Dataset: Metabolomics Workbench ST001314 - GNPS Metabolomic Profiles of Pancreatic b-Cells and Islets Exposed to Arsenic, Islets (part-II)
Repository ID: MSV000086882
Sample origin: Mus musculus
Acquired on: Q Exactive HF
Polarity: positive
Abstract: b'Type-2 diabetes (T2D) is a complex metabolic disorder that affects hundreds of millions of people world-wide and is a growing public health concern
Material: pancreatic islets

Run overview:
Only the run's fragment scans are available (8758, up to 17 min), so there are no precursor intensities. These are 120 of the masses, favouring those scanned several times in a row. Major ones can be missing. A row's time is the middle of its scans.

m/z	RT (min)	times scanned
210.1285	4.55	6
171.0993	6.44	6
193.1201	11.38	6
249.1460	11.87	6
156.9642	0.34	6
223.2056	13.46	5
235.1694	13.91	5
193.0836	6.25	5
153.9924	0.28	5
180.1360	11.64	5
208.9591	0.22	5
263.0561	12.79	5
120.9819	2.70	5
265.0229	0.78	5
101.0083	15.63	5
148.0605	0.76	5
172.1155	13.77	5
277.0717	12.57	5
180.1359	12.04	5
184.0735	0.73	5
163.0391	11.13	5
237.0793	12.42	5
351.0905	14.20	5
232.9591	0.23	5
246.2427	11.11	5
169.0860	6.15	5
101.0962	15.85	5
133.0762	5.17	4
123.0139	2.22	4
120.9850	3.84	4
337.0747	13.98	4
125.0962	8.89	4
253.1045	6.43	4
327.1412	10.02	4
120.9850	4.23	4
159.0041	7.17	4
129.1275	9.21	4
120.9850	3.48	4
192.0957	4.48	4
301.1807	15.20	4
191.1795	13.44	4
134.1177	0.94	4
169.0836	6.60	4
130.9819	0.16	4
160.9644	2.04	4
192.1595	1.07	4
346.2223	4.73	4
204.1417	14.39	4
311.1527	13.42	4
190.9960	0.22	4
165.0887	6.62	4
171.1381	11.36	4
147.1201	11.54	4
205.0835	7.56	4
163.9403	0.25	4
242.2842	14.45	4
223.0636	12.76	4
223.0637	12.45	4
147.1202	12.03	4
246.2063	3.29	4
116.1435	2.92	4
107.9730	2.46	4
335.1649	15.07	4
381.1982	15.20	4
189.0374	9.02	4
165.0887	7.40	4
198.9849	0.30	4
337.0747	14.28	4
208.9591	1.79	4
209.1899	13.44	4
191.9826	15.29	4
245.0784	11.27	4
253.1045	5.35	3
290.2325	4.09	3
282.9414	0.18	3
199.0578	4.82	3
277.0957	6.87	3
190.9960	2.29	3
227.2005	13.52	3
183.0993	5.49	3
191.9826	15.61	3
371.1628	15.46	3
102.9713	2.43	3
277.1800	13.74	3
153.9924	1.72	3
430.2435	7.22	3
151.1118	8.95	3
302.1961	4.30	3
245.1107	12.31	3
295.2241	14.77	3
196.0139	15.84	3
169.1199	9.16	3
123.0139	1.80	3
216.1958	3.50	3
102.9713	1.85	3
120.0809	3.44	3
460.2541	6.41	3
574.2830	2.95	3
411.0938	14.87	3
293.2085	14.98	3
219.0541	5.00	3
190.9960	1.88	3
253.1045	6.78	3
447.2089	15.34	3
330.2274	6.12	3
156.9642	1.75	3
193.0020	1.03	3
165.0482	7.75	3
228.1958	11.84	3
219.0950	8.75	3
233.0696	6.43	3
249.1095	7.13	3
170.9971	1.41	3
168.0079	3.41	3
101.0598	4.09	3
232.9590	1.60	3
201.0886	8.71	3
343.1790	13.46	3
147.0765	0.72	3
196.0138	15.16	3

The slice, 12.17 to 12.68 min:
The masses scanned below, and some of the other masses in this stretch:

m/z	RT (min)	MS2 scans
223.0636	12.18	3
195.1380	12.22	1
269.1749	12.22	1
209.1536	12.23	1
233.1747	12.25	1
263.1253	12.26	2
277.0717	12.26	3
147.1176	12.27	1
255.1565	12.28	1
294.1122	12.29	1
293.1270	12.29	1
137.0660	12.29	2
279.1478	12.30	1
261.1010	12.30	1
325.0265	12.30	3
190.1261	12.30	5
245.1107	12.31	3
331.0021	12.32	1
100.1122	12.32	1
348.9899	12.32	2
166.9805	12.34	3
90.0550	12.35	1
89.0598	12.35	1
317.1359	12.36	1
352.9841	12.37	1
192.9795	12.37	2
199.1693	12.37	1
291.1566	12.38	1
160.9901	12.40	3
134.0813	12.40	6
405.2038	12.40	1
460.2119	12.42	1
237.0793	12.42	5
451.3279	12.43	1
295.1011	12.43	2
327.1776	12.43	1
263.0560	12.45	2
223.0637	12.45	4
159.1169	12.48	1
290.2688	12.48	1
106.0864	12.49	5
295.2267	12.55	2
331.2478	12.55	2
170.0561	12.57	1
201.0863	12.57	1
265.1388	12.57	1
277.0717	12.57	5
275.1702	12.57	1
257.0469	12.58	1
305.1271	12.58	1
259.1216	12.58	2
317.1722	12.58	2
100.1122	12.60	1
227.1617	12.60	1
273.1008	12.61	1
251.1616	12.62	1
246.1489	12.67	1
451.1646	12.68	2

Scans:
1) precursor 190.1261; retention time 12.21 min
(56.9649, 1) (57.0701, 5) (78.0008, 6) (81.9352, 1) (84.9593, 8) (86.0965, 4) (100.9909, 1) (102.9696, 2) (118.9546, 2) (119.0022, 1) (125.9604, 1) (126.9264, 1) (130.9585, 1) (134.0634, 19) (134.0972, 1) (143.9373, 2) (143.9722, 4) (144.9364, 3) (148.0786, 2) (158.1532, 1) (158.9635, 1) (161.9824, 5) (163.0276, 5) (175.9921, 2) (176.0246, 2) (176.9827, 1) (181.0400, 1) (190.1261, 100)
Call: Tentative composition C9H20NOS+. Estimated probability 0.82.
Fragment ions:
m/z 57.0701 C4H9+
m/z 78.0008 CH4NOS+
m/z 86.0965 C5H12N+
m/z 134.0634 C5H12NOS+
m/z 148.0786 C6H14NOS+
m/z 158.1532 C9H20NO+
m/z 190.1261 C9H20NOS+ (precursor)

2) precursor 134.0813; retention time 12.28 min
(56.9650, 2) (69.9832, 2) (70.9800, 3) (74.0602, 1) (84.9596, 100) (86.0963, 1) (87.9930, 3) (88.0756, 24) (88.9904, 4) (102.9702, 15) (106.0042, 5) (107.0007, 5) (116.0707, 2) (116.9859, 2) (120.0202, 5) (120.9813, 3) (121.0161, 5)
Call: Tentative composition C5H12NO3+. Another ion of the same compound would help confirm this. Some main peaks are unassigned, so the spectrum may be mixed.

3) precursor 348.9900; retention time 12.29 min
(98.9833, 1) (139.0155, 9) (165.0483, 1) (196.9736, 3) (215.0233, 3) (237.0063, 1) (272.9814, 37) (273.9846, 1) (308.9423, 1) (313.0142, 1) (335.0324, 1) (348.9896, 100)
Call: C9H18Cl3O4P, seen as [M+Na]+. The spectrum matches Tris(1-chloro-2-propyl)phosphate, CC(CCl)OP(=O)(OC(C)CCl)OC(C)CCl (MSI level 2).

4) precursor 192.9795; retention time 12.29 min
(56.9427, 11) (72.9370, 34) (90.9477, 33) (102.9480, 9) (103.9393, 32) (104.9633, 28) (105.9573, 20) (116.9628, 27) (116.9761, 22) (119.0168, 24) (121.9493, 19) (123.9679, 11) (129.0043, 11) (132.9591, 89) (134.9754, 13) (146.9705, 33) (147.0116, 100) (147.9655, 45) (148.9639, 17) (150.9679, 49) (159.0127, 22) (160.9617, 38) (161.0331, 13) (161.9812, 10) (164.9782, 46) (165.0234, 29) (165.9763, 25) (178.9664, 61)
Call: Likely inorganic or metal-containing ion. Estimated probability 0.80.

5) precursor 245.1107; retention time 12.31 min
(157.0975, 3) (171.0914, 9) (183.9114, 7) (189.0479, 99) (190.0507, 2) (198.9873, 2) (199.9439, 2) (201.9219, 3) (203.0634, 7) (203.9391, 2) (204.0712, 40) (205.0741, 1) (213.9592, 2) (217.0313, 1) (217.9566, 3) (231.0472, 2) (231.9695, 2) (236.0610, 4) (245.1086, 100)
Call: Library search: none. Tentative formulas, best first: C14H17N2S+ 0.93. If right, neutral C14H16N2S, [M+H]+. Under C14H17N2S+: peaks explained: 203.0634 C11H11N2S+, 189.0479 C10H9N2S+, 171.0914 C11H11N2+. Precursor loses C4H8 to 189.0479.

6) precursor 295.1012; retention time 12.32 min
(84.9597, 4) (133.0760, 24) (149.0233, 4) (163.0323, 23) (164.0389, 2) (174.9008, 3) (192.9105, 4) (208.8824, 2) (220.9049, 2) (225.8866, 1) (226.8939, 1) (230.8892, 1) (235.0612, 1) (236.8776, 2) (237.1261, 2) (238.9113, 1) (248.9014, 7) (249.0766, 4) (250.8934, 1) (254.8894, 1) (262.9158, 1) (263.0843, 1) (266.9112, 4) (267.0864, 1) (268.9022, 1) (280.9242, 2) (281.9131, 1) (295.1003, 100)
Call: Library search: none. Tentative formulas, best first: C16H15N4S+ 0.12.

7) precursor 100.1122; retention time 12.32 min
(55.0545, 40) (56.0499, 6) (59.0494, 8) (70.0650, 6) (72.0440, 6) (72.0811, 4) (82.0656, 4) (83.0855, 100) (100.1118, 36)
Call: The ion is C6H14N+. Estimated probability 1.00. Class: Organonitrogen compounds.
Fragment ions:
m/z 55.0545 C4H7+
m/z 56.0499 C3H6N+
m/z 70.0650 C4H8N+
m/z 72.0811 C4H10N+
m/z 83.0855 C6H11+
m/z 100.1118 C6H14N+ (precursor)

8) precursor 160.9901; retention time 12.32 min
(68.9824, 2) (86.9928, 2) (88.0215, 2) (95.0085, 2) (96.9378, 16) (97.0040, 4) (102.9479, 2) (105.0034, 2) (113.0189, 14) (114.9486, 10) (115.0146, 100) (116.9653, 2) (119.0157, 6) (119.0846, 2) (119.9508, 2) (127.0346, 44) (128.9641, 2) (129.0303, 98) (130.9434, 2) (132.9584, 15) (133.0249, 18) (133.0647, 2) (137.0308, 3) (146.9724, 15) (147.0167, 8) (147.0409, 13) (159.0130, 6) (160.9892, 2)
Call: Reads as magnesium adduct ion (MgC7H5OS+). Estimated probability 0.63.

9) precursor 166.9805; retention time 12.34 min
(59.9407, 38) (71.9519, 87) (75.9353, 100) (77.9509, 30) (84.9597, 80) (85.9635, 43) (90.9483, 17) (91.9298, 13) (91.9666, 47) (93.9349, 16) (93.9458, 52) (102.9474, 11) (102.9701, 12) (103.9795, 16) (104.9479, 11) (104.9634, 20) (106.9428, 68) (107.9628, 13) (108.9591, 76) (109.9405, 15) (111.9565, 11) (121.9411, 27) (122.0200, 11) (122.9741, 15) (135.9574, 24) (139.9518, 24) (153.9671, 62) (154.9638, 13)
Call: Likely inorganic or metal-containing ion. Estimated probability 0.80.

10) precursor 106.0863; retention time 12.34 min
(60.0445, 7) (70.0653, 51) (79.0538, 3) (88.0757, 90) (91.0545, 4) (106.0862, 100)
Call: Best structure, with high confidence: Diethanolamine, OCCNCCO (C4H11NO2, [M+H]+). Estimated probability 0.92.
Structure candidates for C4H11NO2 [M+H]+, most likely first:
Diethanolamine, OCCNCCO 92%
something else 8%
Fragment ions:
m/z 60.0445 C2H6NO+
m/z 70.0653 C4H8N+
m/z 88.0757 C4H10NO+
m/z 106.0862 C4H12NO2+ (precursor)

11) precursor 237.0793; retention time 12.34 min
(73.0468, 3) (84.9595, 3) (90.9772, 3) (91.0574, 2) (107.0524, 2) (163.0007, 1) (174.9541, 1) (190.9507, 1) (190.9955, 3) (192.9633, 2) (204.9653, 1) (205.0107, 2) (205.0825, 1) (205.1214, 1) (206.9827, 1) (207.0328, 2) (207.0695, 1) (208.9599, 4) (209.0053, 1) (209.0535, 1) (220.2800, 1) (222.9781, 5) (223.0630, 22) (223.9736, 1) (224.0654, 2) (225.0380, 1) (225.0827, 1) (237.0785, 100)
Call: Likely siloxane background ion. Estimated probability 0.95.

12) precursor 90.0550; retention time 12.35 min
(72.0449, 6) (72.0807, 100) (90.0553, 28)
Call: The ion is C3H8NO2+.

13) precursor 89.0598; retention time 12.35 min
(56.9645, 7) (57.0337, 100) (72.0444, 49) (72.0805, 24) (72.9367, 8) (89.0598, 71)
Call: Likely formula C4H8O2 ([M+H]+, ion C4H9O2+). Estimated probability 0.96.
Structure candidates for C4H8O2 [M+H]+, most likely first:
Methyl propionate, CCC(=O)OC 39%
something else 61%
Fragment ions:
m/z 57.0337 C3H5O+
m/z 89.0598 C4H9O2+ (precursor)

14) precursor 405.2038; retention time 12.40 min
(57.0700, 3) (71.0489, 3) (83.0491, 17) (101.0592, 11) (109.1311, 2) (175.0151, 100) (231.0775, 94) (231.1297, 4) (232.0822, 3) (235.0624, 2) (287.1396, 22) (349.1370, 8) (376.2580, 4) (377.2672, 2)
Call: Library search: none. Tentative formulas, best first: C19H34O7P+ 0.62; C24H30NaO4+ 0.23. If right, neutral C19H33O7P, [M+H]+. Under C19H34O7P+: assigned product ions: 287.1396 C14H24O4P+, 231.0775 C10H16O4P+, 175.0151 C6H8O4P+, 101.0592 C5H9O2+, 83.0491 C5H7O+.

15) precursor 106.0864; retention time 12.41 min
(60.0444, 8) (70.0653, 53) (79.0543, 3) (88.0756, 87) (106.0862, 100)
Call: Best structure, with high confidence: Diethanolamine, OCCNCCO (C4H11NO2, [M+H]+). Estimated probability 0.92. Class: Organonitrogen compounds.
Structure candidates for C4H11NO2 [M+H]+, most likely first:
Diethanolamine, OCCNCCO 92%
something else 8%
Fragment ions:
m/z 60.0444 C2H6NO+
m/z 70.0653 C4H8N+
m/z 88.0756 C4H10NO+
m/z 106.0862 C4H12NO2+ (precursor)

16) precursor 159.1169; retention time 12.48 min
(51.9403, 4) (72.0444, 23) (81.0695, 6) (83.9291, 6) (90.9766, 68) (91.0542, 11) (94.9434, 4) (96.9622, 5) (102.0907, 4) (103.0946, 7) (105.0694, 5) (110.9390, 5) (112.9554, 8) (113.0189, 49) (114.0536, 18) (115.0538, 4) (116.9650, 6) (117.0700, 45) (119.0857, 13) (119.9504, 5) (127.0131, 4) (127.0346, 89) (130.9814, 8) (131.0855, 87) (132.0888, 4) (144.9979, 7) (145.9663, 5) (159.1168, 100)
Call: Tentative composition C12H15+. The call may need more than this one scan.

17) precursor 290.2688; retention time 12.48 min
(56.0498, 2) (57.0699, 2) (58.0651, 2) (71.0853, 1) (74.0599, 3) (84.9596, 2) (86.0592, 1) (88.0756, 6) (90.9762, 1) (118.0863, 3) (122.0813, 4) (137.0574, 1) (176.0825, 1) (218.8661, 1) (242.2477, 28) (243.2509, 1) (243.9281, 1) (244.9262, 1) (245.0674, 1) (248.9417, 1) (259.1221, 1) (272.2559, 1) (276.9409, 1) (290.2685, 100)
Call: The ion is C16H36NO3+. Estimated probability 0.99.
Fragment ions:
m/z 56.0498 C3H6N+
m/z 57.0699 C4H9+
m/z 58.0651 C3H8N+
m/z 71.0853 C5H11+
m/z 74.0599 C3H8NO+
m/z 88.0756 C4H10NO+
m/z 118.0863 C5H12NO2+
m/z 122.0813 C4H12NO3+
m/z 242.2477 C15H32NO+
m/z 290.2685 C16H36NO3+ (precursor)

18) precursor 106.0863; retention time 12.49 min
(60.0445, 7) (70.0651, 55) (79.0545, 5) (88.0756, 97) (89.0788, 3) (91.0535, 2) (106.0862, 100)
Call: Best structure, with high confidence: Diethanolamine, OCCNCCO (C4H11NO2, [M+H]+). Estimated probability 0.92.
Structure candidates for C4H11NO2 [M+H]+, most likely first:
Diethanolamine, OCCNCCO 92%
something else 8%
Fragment ions:
m/z 60.0445 C2H6NO+
m/z 70.0651 C4H8N+
m/z 88.0756 C4H10NO+
m/z 106.0862 C4H12NO2+ (precursor)

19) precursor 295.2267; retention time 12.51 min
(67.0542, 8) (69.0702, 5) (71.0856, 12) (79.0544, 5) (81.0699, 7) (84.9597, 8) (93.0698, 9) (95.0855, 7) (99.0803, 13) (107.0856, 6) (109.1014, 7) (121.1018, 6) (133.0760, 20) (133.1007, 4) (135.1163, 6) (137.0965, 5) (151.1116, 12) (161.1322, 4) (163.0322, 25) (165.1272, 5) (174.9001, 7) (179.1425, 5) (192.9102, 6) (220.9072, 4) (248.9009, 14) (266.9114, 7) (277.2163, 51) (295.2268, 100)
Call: The ion is C18H31O3+. Estimated probability 1.00.
Fragment ions:
m/z 67.0542 C5H7+
m/z 69.0702 C5H9+
m/z 71.0856 C5H11+
m/z 79.0544 C6H7+
m/z 81.0699 C6H9+
m/z 93.0698 C7H9+
m/z 95.0855 C7H11+
m/z 99.0803 C6H11O+
m/z 107.0856 C8H11+
m/z 109.1014 C8H13+
m/z 121.1018 C9H13+
m/z 133.1007 C10H13+
m/z 135.1163 C10H15+
m/z 137.0965 C9H13O+
m/z 151.1116 C10H15O+
m/z 161.1322 C12H17+
m/z 165.1272 C11H17O+
m/z 179.1425 C12H19O+
m/z 277.2163 C18H29O2+
m/z 295.2268 C18H31O3+ (precursor)

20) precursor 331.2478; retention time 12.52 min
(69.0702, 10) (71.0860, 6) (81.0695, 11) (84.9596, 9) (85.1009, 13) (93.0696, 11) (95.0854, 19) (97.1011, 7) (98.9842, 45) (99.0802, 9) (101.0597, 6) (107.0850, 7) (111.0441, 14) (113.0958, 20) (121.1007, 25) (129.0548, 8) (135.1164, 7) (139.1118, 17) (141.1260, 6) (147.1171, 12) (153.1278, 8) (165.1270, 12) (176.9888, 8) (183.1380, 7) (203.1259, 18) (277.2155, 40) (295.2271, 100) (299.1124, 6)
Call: Likely formula C18H34O5 ([M+H]+, ion C18H35O5+). Estimated probability 0.93.
Fragment ions:
m/z 69.0702 C5H9+
m/z 71.0860 C5H11+
m/z 81.0695 C6H9+
m/z 85.1009 C6H13+
m/z 93.0696 C7H9+
m/z 95.0854 C7H11+
m/z 97.1011 C7H13+
m/z 99.0802 C6H11O+
m/z 101.0597 C5H9O2+
m/z 107.0850 C8H11+
m/z 111.0441 C6H7O2+
m/z 113.0958 C7H13O+
m/z 121.1007 C9H13+
m/z 129.0548 C6H9O3+
m/z 135.1164 C10H15+
m/z 139.1118 C9H15O+
m/z 147.1171 C11H15+
m/z 153.1278 C10H17O+
m/z 165.1270 C11H17O+
m/z 183.1380 C11H19O2+
m/z 277.2155 C18H29O2+
m/z 295.2271 C18H31O3+

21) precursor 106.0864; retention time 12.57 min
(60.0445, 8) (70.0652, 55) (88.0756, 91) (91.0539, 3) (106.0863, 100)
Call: Best structure, with high confidence: Diethanolamine, OCCNCCO (C4H11NO2, [M+H]+). Estimated probability 0.92.
Structure candidates for C4H11NO2 [M+H]+, most likely first:
Diethanolamine, OCCNCCO 92%
something else 8%
Fragment ions:
m/z 60.0445 C2H6NO+
m/z 70.0652 C4H8N+
m/z 88.0756 C4H10NO+
m/z 106.0863 C4H12NO2+ (precursor)

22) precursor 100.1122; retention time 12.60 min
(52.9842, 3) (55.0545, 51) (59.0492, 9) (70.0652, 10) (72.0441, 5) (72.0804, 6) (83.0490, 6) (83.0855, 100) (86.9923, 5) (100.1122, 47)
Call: The ion is C6H14N+. Estimated probability 1.00.
Fragment ions:
m/z 55.0545 C4H7+
m/z 70.0652 C4H8N+
m/z 72.0804 C4H10N+
m/z 83.0855 C6H11+
m/z 100.1122 C6H14N+ (precursor)

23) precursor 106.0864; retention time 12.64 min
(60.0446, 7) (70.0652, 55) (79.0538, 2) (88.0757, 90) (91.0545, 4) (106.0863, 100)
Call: Best structure, with high confidence: Diethanolamine, OCCNCCO (C4H11NO2, [M+H]+). Estimated probability 0.92.
Structure candidates for C4H11NO2 [M+H]+, most likely first:
Diethanolamine, OCCNCCO 92%
something else 8%
Fragment ions:
m/z 60.0446 C2H6NO+
m/z 70.0652 C4H8N+
m/z 88.0757 C4H10NO+
m/z 106.0863 C4H12NO2+ (precursor)

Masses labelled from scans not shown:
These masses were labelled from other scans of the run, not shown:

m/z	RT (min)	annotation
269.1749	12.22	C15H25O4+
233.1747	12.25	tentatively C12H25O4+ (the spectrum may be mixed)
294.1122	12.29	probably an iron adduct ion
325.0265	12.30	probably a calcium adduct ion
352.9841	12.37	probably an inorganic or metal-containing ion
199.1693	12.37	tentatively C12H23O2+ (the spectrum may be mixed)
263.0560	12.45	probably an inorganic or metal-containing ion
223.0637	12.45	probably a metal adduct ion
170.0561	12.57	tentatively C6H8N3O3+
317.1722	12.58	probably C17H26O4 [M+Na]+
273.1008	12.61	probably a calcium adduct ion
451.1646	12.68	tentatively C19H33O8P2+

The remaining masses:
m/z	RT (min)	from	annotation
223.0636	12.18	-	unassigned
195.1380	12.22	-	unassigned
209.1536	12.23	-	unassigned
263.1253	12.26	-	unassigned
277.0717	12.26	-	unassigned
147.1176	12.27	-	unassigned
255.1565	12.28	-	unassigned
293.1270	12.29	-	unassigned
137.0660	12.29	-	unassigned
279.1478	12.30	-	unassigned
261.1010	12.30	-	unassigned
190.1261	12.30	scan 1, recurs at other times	tentatively C9H20NOS+ (perhaps background, or a peak's tail)
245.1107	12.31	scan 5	unassigned
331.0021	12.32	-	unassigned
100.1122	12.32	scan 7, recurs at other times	C6H14N+ (perhaps background, or a peak's tail)
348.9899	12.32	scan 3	putatively Tris(1-chloro-2-propyl)phosphate, C9H18Cl3O4P [M+Na]+, usually a lab contaminant
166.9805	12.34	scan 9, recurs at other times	probably an inorganic or metal-containing ion (perhaps background, or a peak's tail)
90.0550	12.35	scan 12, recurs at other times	probably C3H8NO2+ (perhaps background, or a peak's tail)
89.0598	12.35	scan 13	probably C4H8O2 [M+H]+
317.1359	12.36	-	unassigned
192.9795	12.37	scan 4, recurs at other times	probably an inorganic or metal-containing ion (perhaps background, or a peak's tail)
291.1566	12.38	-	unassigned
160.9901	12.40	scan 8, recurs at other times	probably a magnesium adduct ion (perhaps background, or a peak's tail)
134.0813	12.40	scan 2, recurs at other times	tentatively C5H12NO3+ (the spectrum may be mixed) (perhaps background, or a peak's tail)
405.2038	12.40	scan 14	unassigned
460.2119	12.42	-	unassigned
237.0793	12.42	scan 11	probably a siloxane background ion
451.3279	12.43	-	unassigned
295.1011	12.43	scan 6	unassigned
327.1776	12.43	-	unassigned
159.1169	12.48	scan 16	tentatively C12H15+
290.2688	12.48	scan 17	C16H36NO3+
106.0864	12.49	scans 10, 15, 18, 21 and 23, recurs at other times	Diethanolamine, C4H11NO2 [M+H]+, usually a lab contaminant (perhaps background, or a peak's tail)
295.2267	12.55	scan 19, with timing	probably [M+H-2H2O]+ of the molecule that gives 331.2478 (C18H34O5)
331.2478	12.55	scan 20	probably C18H34O5 [M+H]+
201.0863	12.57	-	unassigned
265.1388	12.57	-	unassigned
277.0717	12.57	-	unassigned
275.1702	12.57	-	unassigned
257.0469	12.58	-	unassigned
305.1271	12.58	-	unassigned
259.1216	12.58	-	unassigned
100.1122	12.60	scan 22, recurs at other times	C6H14N+ (perhaps background, or a peak's tail)
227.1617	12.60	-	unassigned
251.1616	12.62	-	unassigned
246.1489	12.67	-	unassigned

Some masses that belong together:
- At 12.55 min, 2 masses probably come from one molecule, C18H34O5: 331.2478 [M+H]+ and 295.2267 [M+H-2H2O]+.